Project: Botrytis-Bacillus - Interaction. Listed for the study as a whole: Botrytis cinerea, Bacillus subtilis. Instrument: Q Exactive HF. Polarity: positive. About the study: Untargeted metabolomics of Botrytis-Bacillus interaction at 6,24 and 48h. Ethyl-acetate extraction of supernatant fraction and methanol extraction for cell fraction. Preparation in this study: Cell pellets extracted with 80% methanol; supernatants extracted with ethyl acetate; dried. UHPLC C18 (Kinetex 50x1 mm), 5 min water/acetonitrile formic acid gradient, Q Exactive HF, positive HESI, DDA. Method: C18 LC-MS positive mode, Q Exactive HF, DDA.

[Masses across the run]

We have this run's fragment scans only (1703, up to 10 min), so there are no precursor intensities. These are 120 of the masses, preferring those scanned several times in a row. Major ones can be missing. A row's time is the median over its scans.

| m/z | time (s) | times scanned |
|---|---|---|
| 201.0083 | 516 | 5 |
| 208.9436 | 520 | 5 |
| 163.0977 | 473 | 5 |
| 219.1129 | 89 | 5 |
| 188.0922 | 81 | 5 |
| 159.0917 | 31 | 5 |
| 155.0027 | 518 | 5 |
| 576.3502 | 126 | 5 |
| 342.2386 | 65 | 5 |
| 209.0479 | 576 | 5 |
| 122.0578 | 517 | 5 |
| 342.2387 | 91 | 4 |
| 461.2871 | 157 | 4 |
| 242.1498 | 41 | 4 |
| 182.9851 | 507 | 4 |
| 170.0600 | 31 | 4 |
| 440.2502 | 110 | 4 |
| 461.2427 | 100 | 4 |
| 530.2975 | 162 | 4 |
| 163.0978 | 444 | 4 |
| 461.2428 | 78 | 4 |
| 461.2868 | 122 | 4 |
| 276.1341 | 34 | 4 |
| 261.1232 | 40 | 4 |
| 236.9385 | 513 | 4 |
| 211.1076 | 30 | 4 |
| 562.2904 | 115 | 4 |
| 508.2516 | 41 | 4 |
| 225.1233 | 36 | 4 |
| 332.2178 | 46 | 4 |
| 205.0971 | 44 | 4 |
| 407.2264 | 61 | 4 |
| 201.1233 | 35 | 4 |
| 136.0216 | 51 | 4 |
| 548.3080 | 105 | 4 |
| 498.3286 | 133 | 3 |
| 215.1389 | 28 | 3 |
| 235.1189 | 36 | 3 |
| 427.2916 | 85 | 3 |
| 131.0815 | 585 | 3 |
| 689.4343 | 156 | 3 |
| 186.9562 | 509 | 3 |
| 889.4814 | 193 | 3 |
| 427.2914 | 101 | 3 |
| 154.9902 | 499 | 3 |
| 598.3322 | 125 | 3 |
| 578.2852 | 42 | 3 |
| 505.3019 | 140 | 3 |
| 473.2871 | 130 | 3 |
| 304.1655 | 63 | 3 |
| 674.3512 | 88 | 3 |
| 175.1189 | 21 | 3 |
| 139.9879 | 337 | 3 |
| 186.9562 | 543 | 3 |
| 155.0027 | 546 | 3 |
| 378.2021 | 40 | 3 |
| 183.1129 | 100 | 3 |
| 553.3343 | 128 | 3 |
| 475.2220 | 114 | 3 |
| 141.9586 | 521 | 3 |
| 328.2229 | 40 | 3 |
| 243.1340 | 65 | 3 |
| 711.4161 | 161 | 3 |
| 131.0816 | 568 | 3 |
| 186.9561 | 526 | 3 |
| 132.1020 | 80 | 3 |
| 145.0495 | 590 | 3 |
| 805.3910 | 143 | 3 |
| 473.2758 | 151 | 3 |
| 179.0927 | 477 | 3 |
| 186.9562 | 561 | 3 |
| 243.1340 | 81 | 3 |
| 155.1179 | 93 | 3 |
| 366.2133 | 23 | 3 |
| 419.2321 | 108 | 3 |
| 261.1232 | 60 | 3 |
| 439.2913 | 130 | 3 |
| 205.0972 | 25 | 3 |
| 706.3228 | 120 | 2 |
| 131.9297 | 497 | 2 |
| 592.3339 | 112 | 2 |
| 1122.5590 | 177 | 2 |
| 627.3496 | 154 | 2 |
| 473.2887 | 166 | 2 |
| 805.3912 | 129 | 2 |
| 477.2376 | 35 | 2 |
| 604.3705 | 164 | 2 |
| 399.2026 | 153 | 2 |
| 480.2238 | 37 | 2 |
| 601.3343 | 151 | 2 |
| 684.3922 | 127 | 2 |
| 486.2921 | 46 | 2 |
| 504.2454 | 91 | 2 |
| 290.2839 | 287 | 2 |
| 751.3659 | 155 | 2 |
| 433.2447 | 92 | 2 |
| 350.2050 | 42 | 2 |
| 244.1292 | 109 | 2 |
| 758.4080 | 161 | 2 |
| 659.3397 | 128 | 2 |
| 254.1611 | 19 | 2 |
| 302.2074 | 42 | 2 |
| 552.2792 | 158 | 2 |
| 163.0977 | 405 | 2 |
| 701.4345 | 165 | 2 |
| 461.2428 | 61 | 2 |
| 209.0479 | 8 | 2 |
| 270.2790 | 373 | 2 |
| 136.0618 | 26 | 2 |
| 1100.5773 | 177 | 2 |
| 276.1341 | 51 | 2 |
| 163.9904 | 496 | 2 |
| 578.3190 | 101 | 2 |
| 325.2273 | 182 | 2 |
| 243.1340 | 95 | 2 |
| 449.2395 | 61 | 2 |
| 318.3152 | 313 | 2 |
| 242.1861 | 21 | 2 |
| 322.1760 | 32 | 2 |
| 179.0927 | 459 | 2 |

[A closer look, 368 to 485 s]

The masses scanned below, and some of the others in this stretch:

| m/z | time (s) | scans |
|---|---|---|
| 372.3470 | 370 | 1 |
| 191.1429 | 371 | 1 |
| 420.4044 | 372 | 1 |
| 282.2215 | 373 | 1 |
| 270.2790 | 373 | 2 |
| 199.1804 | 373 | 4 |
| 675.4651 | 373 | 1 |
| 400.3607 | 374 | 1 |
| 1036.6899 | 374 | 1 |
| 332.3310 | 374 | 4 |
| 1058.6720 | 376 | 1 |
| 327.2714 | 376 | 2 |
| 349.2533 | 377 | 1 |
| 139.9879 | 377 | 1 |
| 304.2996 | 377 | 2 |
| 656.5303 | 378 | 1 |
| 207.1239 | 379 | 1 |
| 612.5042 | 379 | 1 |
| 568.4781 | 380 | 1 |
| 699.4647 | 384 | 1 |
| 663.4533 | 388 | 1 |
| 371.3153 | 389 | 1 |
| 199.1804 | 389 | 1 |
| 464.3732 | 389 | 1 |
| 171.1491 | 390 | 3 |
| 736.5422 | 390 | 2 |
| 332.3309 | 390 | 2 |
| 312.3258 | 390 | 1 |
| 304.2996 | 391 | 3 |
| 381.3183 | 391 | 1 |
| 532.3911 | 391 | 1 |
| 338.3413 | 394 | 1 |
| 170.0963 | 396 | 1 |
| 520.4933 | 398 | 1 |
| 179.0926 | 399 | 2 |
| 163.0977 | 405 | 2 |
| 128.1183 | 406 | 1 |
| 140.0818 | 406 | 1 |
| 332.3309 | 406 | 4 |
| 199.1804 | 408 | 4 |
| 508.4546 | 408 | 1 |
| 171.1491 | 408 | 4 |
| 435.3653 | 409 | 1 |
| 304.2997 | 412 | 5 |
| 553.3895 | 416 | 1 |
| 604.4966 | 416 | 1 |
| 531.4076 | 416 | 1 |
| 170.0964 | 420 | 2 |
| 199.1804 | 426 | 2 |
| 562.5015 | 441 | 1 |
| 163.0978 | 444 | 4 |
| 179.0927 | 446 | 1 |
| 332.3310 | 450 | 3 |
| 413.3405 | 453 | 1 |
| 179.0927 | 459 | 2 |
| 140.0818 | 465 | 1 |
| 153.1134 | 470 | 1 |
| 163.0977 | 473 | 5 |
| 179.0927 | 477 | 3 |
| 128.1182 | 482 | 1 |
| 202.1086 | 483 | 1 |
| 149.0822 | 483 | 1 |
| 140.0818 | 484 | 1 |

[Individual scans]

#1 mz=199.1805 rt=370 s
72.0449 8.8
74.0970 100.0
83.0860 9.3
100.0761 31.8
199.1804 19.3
C11H23N2O+; most likely C11H22N2O as [M+H]+. No structure assigned. (p = 0.96).
Possible structures for C11H22N2O [M+H]+ (probability):
- 3-cyclohexyl-1,1-diethylurea, CCN(CC)C(=O)NC1CCCCC1, p=0.20
- not listed, p=0.80
Fragment ions:
- 72.0449 C3H6NO+
- 74.0970 C4H12N+
- 83.0860 C6H11+
- 100.0761 C5H10NO+
- 199.1804 C11H23N2O+ precursor

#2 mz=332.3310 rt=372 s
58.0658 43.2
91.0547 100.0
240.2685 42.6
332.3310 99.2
[M]+ of C23H42N: Benzyl-dimethyl-tetradecylammonium, CCCCCCCCCCCCCC[N+](C)(C)Cc1ccccc1, or an isomer much like it. (p = 0.96). Class: Benzene and substituted derivatives.
Fragment ions:
- 58.0658 C3H8N+
- 91.0547 C7H7+
- 240.2685 C16H34N+
- 332.3310 C23H42N+ precursor

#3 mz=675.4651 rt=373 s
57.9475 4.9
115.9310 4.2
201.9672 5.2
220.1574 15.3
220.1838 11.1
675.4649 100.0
Composition C34H68NaO11+; not identified further. Another ion of the same compound would help confirm this.

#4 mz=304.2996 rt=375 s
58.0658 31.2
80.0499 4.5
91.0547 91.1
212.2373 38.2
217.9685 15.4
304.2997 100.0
[M]+ of C21H38N: Benzododecinium, CCCCCCCCCCCC[N+](C)(C)Cc1ccccc1, or an isomer much like it. (p = 0.96). Class: Benzene and substituted derivatives.
Fragment ions:
- 58.0658 C3H8N+
- 80.0499 C5H6N+
- 91.0547 C7H7+
- 212.2373 C14H30N+
- 304.2997 C21H38N+ precursor

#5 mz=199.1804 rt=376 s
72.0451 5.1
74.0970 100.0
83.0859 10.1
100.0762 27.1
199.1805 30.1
Composition C11H23N2O+; not identified further. Possibly formed in the source. (p = 1.00).
Fragment ions:
- 72.0451 C3H6NO+
- 74.0970 C4H12N+
- 83.0859 C6H11+
- 100.0762 C5H10NO+
- 199.1805 C11H23N2O+ precursor

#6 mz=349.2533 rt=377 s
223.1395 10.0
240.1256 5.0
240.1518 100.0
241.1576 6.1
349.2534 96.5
Tentative formulas, best first: C25H33O+, score 0.44. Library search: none.

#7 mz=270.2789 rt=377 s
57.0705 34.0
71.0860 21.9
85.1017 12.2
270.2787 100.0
Composition C17H36NO+; not identified further. (p = 1.00).
Fragment ions:
- 57.0705 C4H9+
- 71.0860 C5H11+
- 85.1017 C6H13+
- 270.2787 C17H36NO+ precursor

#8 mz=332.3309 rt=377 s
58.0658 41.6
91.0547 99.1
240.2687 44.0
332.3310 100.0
[M]+ of C23H42N: Benzyl-dimethyl-tetradecylammonium, CCCCCCCCCCCCCC[N+](C)(C)Cc1ccccc1, or an isomer much like it. (p = 0.97).
Fragment ions:
- 58.0658 C3H8N+
- 91.0547 C7H7+
- 240.2687 C16H34N+
- 332.3310 C23H42N+ precursor

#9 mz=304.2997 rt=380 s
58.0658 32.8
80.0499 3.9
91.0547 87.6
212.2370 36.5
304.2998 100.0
[M]+ of C21H38N: Benzododecinium, CCCCCCCCCCCC[N+](C)(C)Cc1ccccc1, or an isomer much like it. (p = 0.97).
Fragment ions:
- 58.0658 C3H8N+
- 80.0499 C5H6N+
- 91.0547 C7H7+
- 212.2370 C14H30N+
- 304.2998 C21H38N+ precursor

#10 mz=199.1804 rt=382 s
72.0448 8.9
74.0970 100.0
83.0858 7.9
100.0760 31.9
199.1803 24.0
C11H23N2O+; most likely C11H22N2O as [M+H]+. No structure assigned. (p = 0.95). Class: Organic carbonic acids and derivatives.
Possible structures for C11H22N2O [M+H]+ (probability):
- 3-cyclohexyl-1,1-diethylurea, CCN(CC)C(=O)NC1CCCCC1, p=0.20
- not listed, p=0.80
Fragment ions:
- 72.0448 C3H6NO+
- 74.0970 C4H12N+
- 83.0858 C6H11+
- 100.0760 C5H10NO+
- 199.1803 C11H23N2O+ precursor

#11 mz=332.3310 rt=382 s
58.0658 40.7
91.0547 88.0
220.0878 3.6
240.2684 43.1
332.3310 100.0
[M]+ of C23H42N: Benzyl-dimethyl-tetradecylammonium, CCCCCCCCCCCCCC[N+](C)(C)Cc1ccccc1, or an isomer much like it. (p = 0.96). Class: Benzene and substituted derivatives.
Fragment ions:
- 58.0658 C3H8N+
- 91.0547 C7H7+
- 240.2684 C16H34N+
- 332.3310 C23H42N+ precursor

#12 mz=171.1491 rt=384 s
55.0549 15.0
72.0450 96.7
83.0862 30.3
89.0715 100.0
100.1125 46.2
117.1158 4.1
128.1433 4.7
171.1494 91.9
C9H19N2O+; most likely C9H18N2O as [M+H]+. No structure assigned. (p = 0.92).
Fragment ions:
- 55.0549 C4H7+
- 72.0450 C3H6NO+
- 83.0862 C6H11+
- 89.0715 C3H9N2O+
- 100.1125 C6H14N+
- 128.1433 C8H18N+
- 171.1494 C9H19N2O+ precursor

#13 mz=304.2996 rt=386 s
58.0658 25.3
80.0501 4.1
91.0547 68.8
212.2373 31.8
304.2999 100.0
[M]+ of C21H38N: Benzododecinium, CCCCCCCCCCCC[N+](C)(C)Cc1ccccc1, or an isomer much like it. (p = 0.97). Class: Benzene and substituted derivatives.
Fragment ions:
- 58.0658 C3H8N+
- 80.0501 C5H6N+
- 91.0547 C7H7+
- 212.2373 C14H30N+
- 304.2999 C21H38N+ precursor

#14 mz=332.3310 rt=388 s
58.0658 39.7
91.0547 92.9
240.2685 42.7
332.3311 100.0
[M]+ of C23H42N: Benzyl-dimethyl-tetradecylammonium, CCCCCCCCCCCCCC[N+](C)(C)Cc1ccccc1, or an isomer much like it. (p = 0.97). Class: Benzene and substituted derivatives.
Fragment ions:
- 58.0658 C3H8N+
- 91.0547 C7H7+
- 240.2685 C16H34N+
- 332.3311 C23H42N+ precursor

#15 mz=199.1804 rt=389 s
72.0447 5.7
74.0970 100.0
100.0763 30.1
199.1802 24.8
C11H23N2O+; most likely C11H22N2O as [M+H]+. No structure assigned. (p = 0.96). Class: Organic carbonic acids and derivatives.
Possible structures for C11H22N2O [M+H]+ (probability):
- 3-cyclohexyl-1,1-diethylurea, CCN(CC)C(=O)NC1CCCCC1, p=0.20
- not listed, p=0.80
Fragment ions:
- 72.0447 C3H6NO+
- 74.0970 C4H12N+
- 100.0763 C5H10NO+
- 199.1802 C11H23N2O+ precursor

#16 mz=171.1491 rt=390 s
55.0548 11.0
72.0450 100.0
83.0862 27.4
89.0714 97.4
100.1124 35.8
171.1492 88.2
C9H19N2O+; most likely C9H18N2O as [M+H]+. No structure assigned. (p = 0.95).
Possible structures for C9H18N2O [M+H]+ (probability):
- 3-Cyclohexyl-1,1-dimethylurea, CN(C)C(=O)NC1CCCCC1, p=0.23
- not listed, p=0.77
Fragment ions:
- 55.0548 C4H7+
- 72.0450 C3H6NO+
- 83.0862 C6H11+
- 89.0714 C3H9N2O+
- 100.1124 C6H14N+
- 171.1492 C9H19N2O+ precursor

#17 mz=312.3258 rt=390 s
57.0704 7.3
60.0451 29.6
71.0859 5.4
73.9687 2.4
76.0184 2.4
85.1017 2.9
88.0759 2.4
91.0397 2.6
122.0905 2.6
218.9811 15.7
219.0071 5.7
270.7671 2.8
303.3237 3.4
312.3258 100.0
Composition C20H42NO+; not identified further. (p = 0.92).
Possible structures for C20H41NO [M+H]+ (probability):
- N-octadecylacetamide, CCCCCCCCCCCCCCCCCCNC(C)=O, p=0.13
- N-octadecan-2-ylacetamide, CCCCCCCCCCCCCCCCC(C)NC(C)=O, p=0.03
- not listed, p=0.84
Fragment ions:
- 57.0704 C4H9+
- 60.0451 C2H6NO+
- 71.0859 C5H11+
- 85.1017 C6H13+
- 88.0759 C4H10NO+
- 312.3258 C20H42NO+ precursor

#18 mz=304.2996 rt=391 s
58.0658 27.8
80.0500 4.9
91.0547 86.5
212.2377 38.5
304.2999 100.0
[M]+ of C21H38N: Benzododecinium, CCCCCCCCCCCC[N+](C)(C)Cc1ccccc1, or an isomer much like it. (p = 0.97). Class: Benzene and substituted derivatives.
Fragment ions:
- 58.0658 C3H8N+
- 80.0500 C5H6N+
- 91.0547 C7H7+
- 212.2377 C14H30N+
- 304.2999 C21H38N+ precursor

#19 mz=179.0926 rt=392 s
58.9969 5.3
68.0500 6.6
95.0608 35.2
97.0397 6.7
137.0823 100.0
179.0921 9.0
C8H11N4O+; most likely C8H10N4O as [M+H]+. No structure assigned. (p = 0.90).
Fragment ions:
- 68.0500 C4H6N+
- 95.0608 C5H7N2+
- 97.0397 C4H5N2O+
- 137.0823 C6H9N4+
- 179.0921 C8H11N4O+ precursor

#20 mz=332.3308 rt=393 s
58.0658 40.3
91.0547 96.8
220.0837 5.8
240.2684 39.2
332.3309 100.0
[M]+ of C23H42N: Benzyl-dimethyl-tetradecylammonium, CCCCCCCCCCCCCC[N+](C)(C)Cc1ccccc1, or an isomer much like it. (p = 0.96). Class: Benzene and substituted derivatives.
Fragment ions:
- 58.0658 C3H8N+
- 91.0547 C7H7+
- 240.2684 C16H34N+
- 332.3309 C23H42N+ precursor

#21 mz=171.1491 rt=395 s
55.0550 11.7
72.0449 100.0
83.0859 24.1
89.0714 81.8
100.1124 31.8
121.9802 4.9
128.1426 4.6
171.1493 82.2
C9H19N2O+; most likely C9H18N2O as [M+H]+. No structure assigned. (p = 0.92).
Fragment ions:
- 55.0550 C4H7+
- 72.0449 C3H6NO+
- 83.0859 C6H11+
- 89.0714 C3H9N2O+
- 100.1124 C6H14N+
- 128.1426 C8H18N+
- 171.1493 C9H19N2O+ precursor

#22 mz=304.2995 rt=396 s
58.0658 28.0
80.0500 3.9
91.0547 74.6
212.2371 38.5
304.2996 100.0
[M]+ of C21H38N: Benzododecinium, CCCCCCCCCCCC[N+](C)(C)Cc1ccccc1, or an isomer much like it. (p = 0.97). Class: Benzene and substituted derivatives.
Fragment ions:
- 58.0658 C3H8N+
- 80.0500 C5H6N+
- 91.0547 C7H7+
- 212.2371 C14H30N+
- 304.2996 C21H38N+ precursor

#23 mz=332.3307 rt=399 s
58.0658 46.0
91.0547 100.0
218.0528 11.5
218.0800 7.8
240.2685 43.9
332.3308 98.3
[M]+ of C23H42N: Benzyl-dimethyl-tetradecylammonium, CCCCCCCCCCCCCC[N+](C)(C)Cc1ccccc1, or an isomer much like it. (p = 0.95). Class: Benzene and substituted derivatives.
Fragment ions:
- 58.0658 C3H8N+
- 91.0547 C7H7+
- 240.2685 C16H34N+
- 332.3308 C23H42N+ precursor

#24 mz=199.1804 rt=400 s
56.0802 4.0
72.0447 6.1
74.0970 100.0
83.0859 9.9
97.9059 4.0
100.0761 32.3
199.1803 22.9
C11H23N2O+; most likely C11H22N2O as [M+H]+. No structure assigned. (p = 0.95).
Possible structures for C11H22N2O [M+H]+ (probability):
- 3-cyclohexyl-1,1-diethylurea, CCN(CC)C(=O)NC1CCCCC1, p=0.20
- not listed, p=0.80
Fragment ions:
- 72.0447 C3H6NO+
- 74.0970 C4H12N+
- 83.0859 C6H11+
- 100.0761 C5H10NO+
- 199.1803 C11H23N2O+ precursor

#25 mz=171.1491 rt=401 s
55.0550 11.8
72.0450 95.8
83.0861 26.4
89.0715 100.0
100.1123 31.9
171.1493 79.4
C9H19N2O+; most likely C9H18N2O as [M+H]+. No structure assigned. (p = 0.95).
Possible structures for C9H18N2O [M+H]+ (probability):
- 3-Cyclohexyl-1,1-dimethylurea, CN(C)C(=O)NC1CCCCC1, p=0.23
- 3-(cyclohexylamino)propanamide, NC(=O)CCNC1CCCCC1, p=0.03
- not listed, p=0.74
Fragment ions:
- 55.0550 C4H7+
- 72.0450 C3H6NO+
- 83.0861 C6H11+
- 89.0715 C3H9N2O+
- 100.1123 C6H14N+
- 171.1493 C9H19N2O+ precursor

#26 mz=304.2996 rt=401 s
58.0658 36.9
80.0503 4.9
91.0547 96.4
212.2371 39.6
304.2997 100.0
[M]+ of C21H38N: Benzododecinium, CCCCCCCCCCCC[N+](C)(C)Cc1ccccc1, or an isomer much like it. (p = 0.97).
Fragment ions:
- 58.0658 C3H8N+
- 80.0503 C5H6N+
- 91.0547 C7H7+
- 212.2371 C14H30N+
- 304.2997 C21H38N+ precursor

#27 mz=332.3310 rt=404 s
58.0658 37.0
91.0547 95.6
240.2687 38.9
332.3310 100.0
[M]+ of C23H42N: Benzyl-dimethyl-tetradecylammonium, CCCCCCCCCCCCCC[N+](C)(C)Cc1ccccc1, or an isomer much like it. (p = 0.96). Class: Benzene and substituted derivatives.
Fragment ions:
- 58.0658 C3H8N+
- 91.0547 C7H7+
- 240.2687 C16H34N+
- 332.3310 C23H42N+ precursor

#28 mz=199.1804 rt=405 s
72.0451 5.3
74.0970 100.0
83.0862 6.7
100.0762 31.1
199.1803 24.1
C11H23N2O+; most likely C11H22N2O as [M+H]+. No structure assigned. (p = 0.96). Class: Organic carbonic acids and derivatives.
Possible structures for C11H22N2O [M+H]+ (probability):
- 3-cyclohexyl-1,1-diethylurea, CCN(CC)C(=O)NC1CCCCC1, p=0.20
- not listed, p=0.80
Fragment ions:
- 72.0451 C3H6NO+
- 74.0970 C4H12N+
- 83.0862 C6H11+
- 100.0762 C5H10NO+
- 199.1803 C11H23N2O+ precursor

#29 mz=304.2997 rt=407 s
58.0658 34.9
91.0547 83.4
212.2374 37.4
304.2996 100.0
[M]+ of C21H38N: Benzododecinium, CCCCCCCCCCCC[N+](C)(C)Cc1ccccc1, or an isomer much like it. (p = 0.97).
Fragment ions:
- 58.0658 C3H8N+
- 91.0547 C7H7+
- 212.2374 C14H30N+
- 304.2996 C21H38N+ precursor

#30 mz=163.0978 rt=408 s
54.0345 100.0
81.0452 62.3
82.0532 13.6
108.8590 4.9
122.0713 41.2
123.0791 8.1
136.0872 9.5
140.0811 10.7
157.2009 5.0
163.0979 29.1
Composition C8H11N4+; not identified further. (p = 1.00).
Fragment ions:
- 54.0345 C3H4N+
- 81.0452 C4H5N2+
- 122.0713 C6H8N3+
- 136.0872 C7H10N3+
- 163.0979 C8H11N4+ precursor

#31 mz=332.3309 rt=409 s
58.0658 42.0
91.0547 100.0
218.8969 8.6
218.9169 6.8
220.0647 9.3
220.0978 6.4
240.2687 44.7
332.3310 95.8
[M]+ of C23H42N: Benzyl-dimethyl-tetradecylammonium, CCCCCCCCCCCCCC[N+](C)(C)Cc1ccccc1, or an isomer much like it. (p = 0.94). Class: Benzene and substituted derivatives.
Fragment ions:
- 58.0658 C3H8N+
- 91.0547 C7H7+
- 240.2687 C16H34N+
- 332.3310 C23H42N+ precursor

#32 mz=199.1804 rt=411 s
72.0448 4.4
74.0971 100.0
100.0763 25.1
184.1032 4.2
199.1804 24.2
C11H23N2O+; most likely C11H22N2O as [M+H]+. No structure assigned. (p = 0.96). Class: Organic carbonic acids and derivatives.
Possible structures for C11H22N2O [M+H]+ (probability):
- 3-cyclohexyl-1,1-diethylurea, CCN(CC)C(=O)NC1CCCCC1, p=0.20
- not listed, p=0.80
Fragment ions:
- 72.0448 C3H6NO+
- 74.0971 C4H12N+
- 100.0763 C5H10NO+
- 199.1804 C11H23N2O+ precursor

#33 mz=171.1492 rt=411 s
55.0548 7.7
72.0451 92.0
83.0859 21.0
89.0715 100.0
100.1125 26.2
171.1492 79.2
C9H19N2O+; most likely C9H18N2O as [M+H]+. No structure assigned. (p = 0.95).
Possible structures for C9H18N2O [M+H]+ (probability):
- 3-Cyclohexyl-1,1-dimethylurea, CN(C)C(=O)NC1CCCCC1, p=0.31
- 3-(cyclohexylamino)propanamide, NC(=O)CCNC1CCCCC1, p=0.03
- not listed, p=0.66
Fragment ions:
- 55.0548 C4H7+
- 72.0451 C3H6NO+
- 83.0859 C6H11+
- 89.0715 C3H9N2O+
- 100.1125 C6H14N+
- 171.1492 C9H19N2O+ precursor

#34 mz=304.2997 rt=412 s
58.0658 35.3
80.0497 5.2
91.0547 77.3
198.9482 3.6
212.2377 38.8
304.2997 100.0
[M]+ of C21H38N: Benzododecinium, CCCCCCCCCCCC[N+](C)(C)Cc1ccccc1, or an isomer much like it. (p = 0.97). Class: Benzene and substituted derivatives.
Fragment ions:
- 58.0658 C3H8N+
- 80.0497 C5H6N+
- 91.0547 C7H7+
- 212.2377 C14H30N+
- 304.2997 C21H38N+ precursor

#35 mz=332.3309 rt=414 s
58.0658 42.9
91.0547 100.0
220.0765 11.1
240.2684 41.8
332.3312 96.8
[M]+ of C23H42N: Benzyl-dimethyl-tetradecylammonium, CCCCCCCCCCCCCC[N+](C)(C)Cc1ccccc1, or an isomer much like it. (p = 0.96). Class: Benzene and substituted derivatives.
Fragment ions:
- 58.0658 C3H8N+
- 91.0547 C7H7+
- 240.2684 C16H34N+
- 332.3312 C23H42N+ precursor

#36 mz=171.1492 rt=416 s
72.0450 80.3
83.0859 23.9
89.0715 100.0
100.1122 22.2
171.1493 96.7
C9H19N2O+; most likely C9H18N2O as [M+H]+. No structure assigned. (p = 0.95).
Possible structures for C9H18N2O [M+H]+ (probability):
- 3-Cyclohexyl-1,1-dimethylurea, CN(C)C(=O)NC1CCCCC1, p=0.35
- not listed, p=0.65
Fragment ions:
- 72.0450 C3H6NO+
- 83.0859 C6H11+
- 89.0715 C3H9N2O+
- 100.1122 C6H14N+
- 171.1493 C9H19N2O+ precursor

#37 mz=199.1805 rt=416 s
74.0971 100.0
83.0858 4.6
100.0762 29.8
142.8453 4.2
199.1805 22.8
C11H23N2O+; most likely C11H22N2O as [M+H]+. No structure assigned. (p = 0.96). Class: Organic carbonic acids and derivatives.
Possible structures for C11H22N2O [M+H]+ (probability):
- 3-cyclohexyl-1,1-diethylurea, CCN(CC)C(=O)NC1CCCCC1, p=0.20
- not listed, p=0.80
Fragment ions:
- 74.0971 C4H12N+
- 83.0858 C6H11+
- 100.0762 C5H10NO+
- 199.1805 C11H23N2O+ precursor

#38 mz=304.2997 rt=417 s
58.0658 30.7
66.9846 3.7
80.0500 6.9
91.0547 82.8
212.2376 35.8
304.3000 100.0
[M]+ of C21H38N: Benzododecinium, CCCCCCCCCCCC[N+](C)(C)Cc1ccccc1, or an isomer much like it. (p = 0.97). Class: Benzene and substituted derivatives.
Fragment ions:
- 58.0658 C3H8N+
- 80.0500 C5H6N+
- 91.0547 C7H7+
- 212.2376 C14H30N+
- 304.3000 C21H38N+ precursor

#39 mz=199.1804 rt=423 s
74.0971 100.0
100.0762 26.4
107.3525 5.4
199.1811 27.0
C11H23N2O+; most likely C11H22N2O as [M+H]+. No structure assigned. (p = 0.89). Class: Organic carbonic acids and derivatives.
Possible structures for C11H22N2O [M+H]+ (probability):
- 3-cyclohexyl-1,1-diethylurea, CCN(CC)C(=O)NC1CCCCC1, p=0.22
- not listed, p=0.78
Fragment ions:
- 74.0971 C4H12N+
- 100.0762 C5H10NO+
- 199.1811 C11H23N2O+ precursor

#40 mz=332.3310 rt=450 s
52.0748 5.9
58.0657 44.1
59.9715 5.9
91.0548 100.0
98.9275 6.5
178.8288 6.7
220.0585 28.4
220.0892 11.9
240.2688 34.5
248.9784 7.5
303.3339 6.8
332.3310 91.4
[M]+ of C23H42N; a weak lead is Benzyl-dimethyl-tetradecylammonium, CCCCCCCCCCCCCC[N+](C)(C)Cc1ccccc1 or something close to it. (p = 0.57). Class: Benzene and substituted derivatives. This scan alone may not settle the call.
Fragment ions:
- 58.0657 C3H8N+
- 91.0548 C7H7+
- 240.2688 C16H34N+
- 332.3310 C23H42N+ precursor

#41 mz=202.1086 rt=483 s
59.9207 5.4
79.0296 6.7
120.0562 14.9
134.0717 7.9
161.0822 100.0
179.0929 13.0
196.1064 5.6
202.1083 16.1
Composition C10H12N5+; not identified further. (p = 0.99).
Fragment ions:
- 79.0296 C4H3N2+
- 120.0562 C6H6N3+
- 134.0717 C7H8N3+
- 161.0822 C8H9N4+
- 202.1083 C10H12N5+ precursor

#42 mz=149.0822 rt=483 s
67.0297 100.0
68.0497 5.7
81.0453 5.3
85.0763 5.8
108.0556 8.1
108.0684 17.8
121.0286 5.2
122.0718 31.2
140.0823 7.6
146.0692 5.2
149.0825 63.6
Composition C7H9N4+; not identified further. (p = 1.00).
Fragment ions:
- 67.0297 C3H3N2+
- 68.0497 C4H6N+
- 81.0453 C4H5N2+
- 108.0556 C5H6N3+
- 108.0684 C6H8N2+•
- 122.0718 C6H8N3+
- 149.0825 C7H9N4+ precursor

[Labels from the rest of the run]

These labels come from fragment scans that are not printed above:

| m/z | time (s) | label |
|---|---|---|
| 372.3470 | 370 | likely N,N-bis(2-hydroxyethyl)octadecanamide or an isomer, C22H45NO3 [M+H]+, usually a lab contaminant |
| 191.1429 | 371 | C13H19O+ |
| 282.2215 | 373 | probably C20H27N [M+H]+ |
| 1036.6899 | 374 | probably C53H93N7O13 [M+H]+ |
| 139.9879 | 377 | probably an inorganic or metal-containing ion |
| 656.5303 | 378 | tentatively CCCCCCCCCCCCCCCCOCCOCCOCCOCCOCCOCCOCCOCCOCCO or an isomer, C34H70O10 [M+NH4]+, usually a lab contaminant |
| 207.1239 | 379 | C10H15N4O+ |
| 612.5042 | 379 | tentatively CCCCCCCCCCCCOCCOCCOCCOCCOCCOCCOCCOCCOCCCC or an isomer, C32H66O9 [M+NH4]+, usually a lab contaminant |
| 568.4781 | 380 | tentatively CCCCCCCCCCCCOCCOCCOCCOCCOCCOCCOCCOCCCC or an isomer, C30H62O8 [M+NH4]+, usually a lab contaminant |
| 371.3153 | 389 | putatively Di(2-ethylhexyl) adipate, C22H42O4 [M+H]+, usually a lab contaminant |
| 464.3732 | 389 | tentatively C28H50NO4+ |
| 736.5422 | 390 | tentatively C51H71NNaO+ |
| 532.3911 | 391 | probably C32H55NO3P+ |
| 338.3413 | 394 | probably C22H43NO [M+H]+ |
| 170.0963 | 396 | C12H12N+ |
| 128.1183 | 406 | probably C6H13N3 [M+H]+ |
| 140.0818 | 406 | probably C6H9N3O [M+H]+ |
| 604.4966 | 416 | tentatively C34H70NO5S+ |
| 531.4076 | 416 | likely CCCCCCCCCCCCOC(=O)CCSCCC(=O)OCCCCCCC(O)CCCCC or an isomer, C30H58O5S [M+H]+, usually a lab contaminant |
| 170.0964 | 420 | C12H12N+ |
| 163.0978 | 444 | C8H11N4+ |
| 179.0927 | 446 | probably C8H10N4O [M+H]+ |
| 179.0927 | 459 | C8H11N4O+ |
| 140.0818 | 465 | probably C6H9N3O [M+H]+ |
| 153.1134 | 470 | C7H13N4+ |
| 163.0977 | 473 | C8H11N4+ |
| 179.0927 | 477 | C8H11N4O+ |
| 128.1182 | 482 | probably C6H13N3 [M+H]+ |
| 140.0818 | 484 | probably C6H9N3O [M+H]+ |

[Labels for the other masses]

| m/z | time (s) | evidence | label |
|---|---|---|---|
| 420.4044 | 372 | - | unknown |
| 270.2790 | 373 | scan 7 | C17H36NO+ |
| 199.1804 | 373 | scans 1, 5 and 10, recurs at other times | probably C11H22N2O [M+H]+ (perhaps background, or a peak's tail) |
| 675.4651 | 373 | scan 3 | probably C34H68NaO11+ |
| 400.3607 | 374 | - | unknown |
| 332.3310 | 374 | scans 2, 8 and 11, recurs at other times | Benzyl-dimethyl-tetradecylammonium or an isomer, C23H42N [M]+, usually a lab contaminant (perhaps background, or a peak's tail) |
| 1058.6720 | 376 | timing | probably [M+Na]+ of the molecule that gives 1036.6899 (C53H93N7O13) |
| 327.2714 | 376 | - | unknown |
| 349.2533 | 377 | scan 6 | unknown |
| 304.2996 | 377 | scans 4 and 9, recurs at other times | Benzododecinium or an isomer, C21H38N [M]+, usually a lab contaminant (perhaps background, or a peak's tail) |
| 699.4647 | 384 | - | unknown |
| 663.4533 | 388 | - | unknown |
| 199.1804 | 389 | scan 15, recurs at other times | probably C11H22N2O [M+H]+ (perhaps background, or a peak's tail) |
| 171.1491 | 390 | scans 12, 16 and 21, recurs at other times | probably C9H18N2O [M+H]+ (perhaps background, or a peak's tail) |
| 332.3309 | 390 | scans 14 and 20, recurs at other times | Benzyl-dimethyl-tetradecylammonium or an isomer, C23H42N [M]+, usually a lab contaminant (perhaps background, or a peak's tail) |
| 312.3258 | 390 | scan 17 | C20H42NO+ |
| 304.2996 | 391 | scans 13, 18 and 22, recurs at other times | Benzododecinium or an isomer, C21H38N [M]+, usually a lab contaminant (perhaps background, or a peak's tail) |
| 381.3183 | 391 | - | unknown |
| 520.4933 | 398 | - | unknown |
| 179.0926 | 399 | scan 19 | probably C8H10N4O [M+H]+ |
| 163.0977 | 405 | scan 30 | C8H11N4+ |
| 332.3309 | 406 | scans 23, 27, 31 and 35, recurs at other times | Benzyl-dimethyl-tetradecylammonium or an isomer, C23H42N [M]+, usually a lab contaminant (perhaps background, or a peak's tail) |
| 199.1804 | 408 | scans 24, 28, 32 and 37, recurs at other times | probably C11H22N2O [M+H]+ (perhaps background, or a peak's tail) |
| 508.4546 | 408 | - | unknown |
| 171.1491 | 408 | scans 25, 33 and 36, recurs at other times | probably C9H18N2O [M+H]+ (perhaps background, or a peak's tail) |
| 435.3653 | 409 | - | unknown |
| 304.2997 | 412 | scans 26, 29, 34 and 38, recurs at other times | Benzododecinium or an isomer, C21H38N [M]+, usually a lab contaminant (perhaps background, or a peak's tail) |
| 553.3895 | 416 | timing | probably [M+Na]+ of the molecule that gives 531.4076 (likely CCCCCCCCCCCCOC(=O)CCSCCC(=O)OCCCCCCC(O)CCCCC or an isomer), usually a lab contaminant |
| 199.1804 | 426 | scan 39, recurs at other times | probably C11H22N2O [M+H]+ (perhaps background, or a peak's tail) |
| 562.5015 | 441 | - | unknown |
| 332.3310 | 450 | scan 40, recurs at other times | tentatively Benzyl-dimethyl-tetradecylammonium or an isomer, C23H42N [M]+, usually a lab contaminant (perhaps background, or a peak's tail) |
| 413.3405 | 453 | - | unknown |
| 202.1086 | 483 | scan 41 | C10H12N5+ |
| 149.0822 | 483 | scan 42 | C7H9N4+ |

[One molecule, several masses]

- At 374 s, 2 masses probably come from one molecule, C53H93N7O13: 1036.6899 [M+H]+ and 1058.6720 [M+Na]+.
- At 416 s, 2 masses probably come from one molecule, likely CCCCCCCCCCCCOC(=O)CCSCCC(=O)OCCCCCCC(O)CCCCC or an isomer (C30H58O5S), usually a lab contaminant: 531.4076 [M+H]+ and 553.3895 [M+Na]+.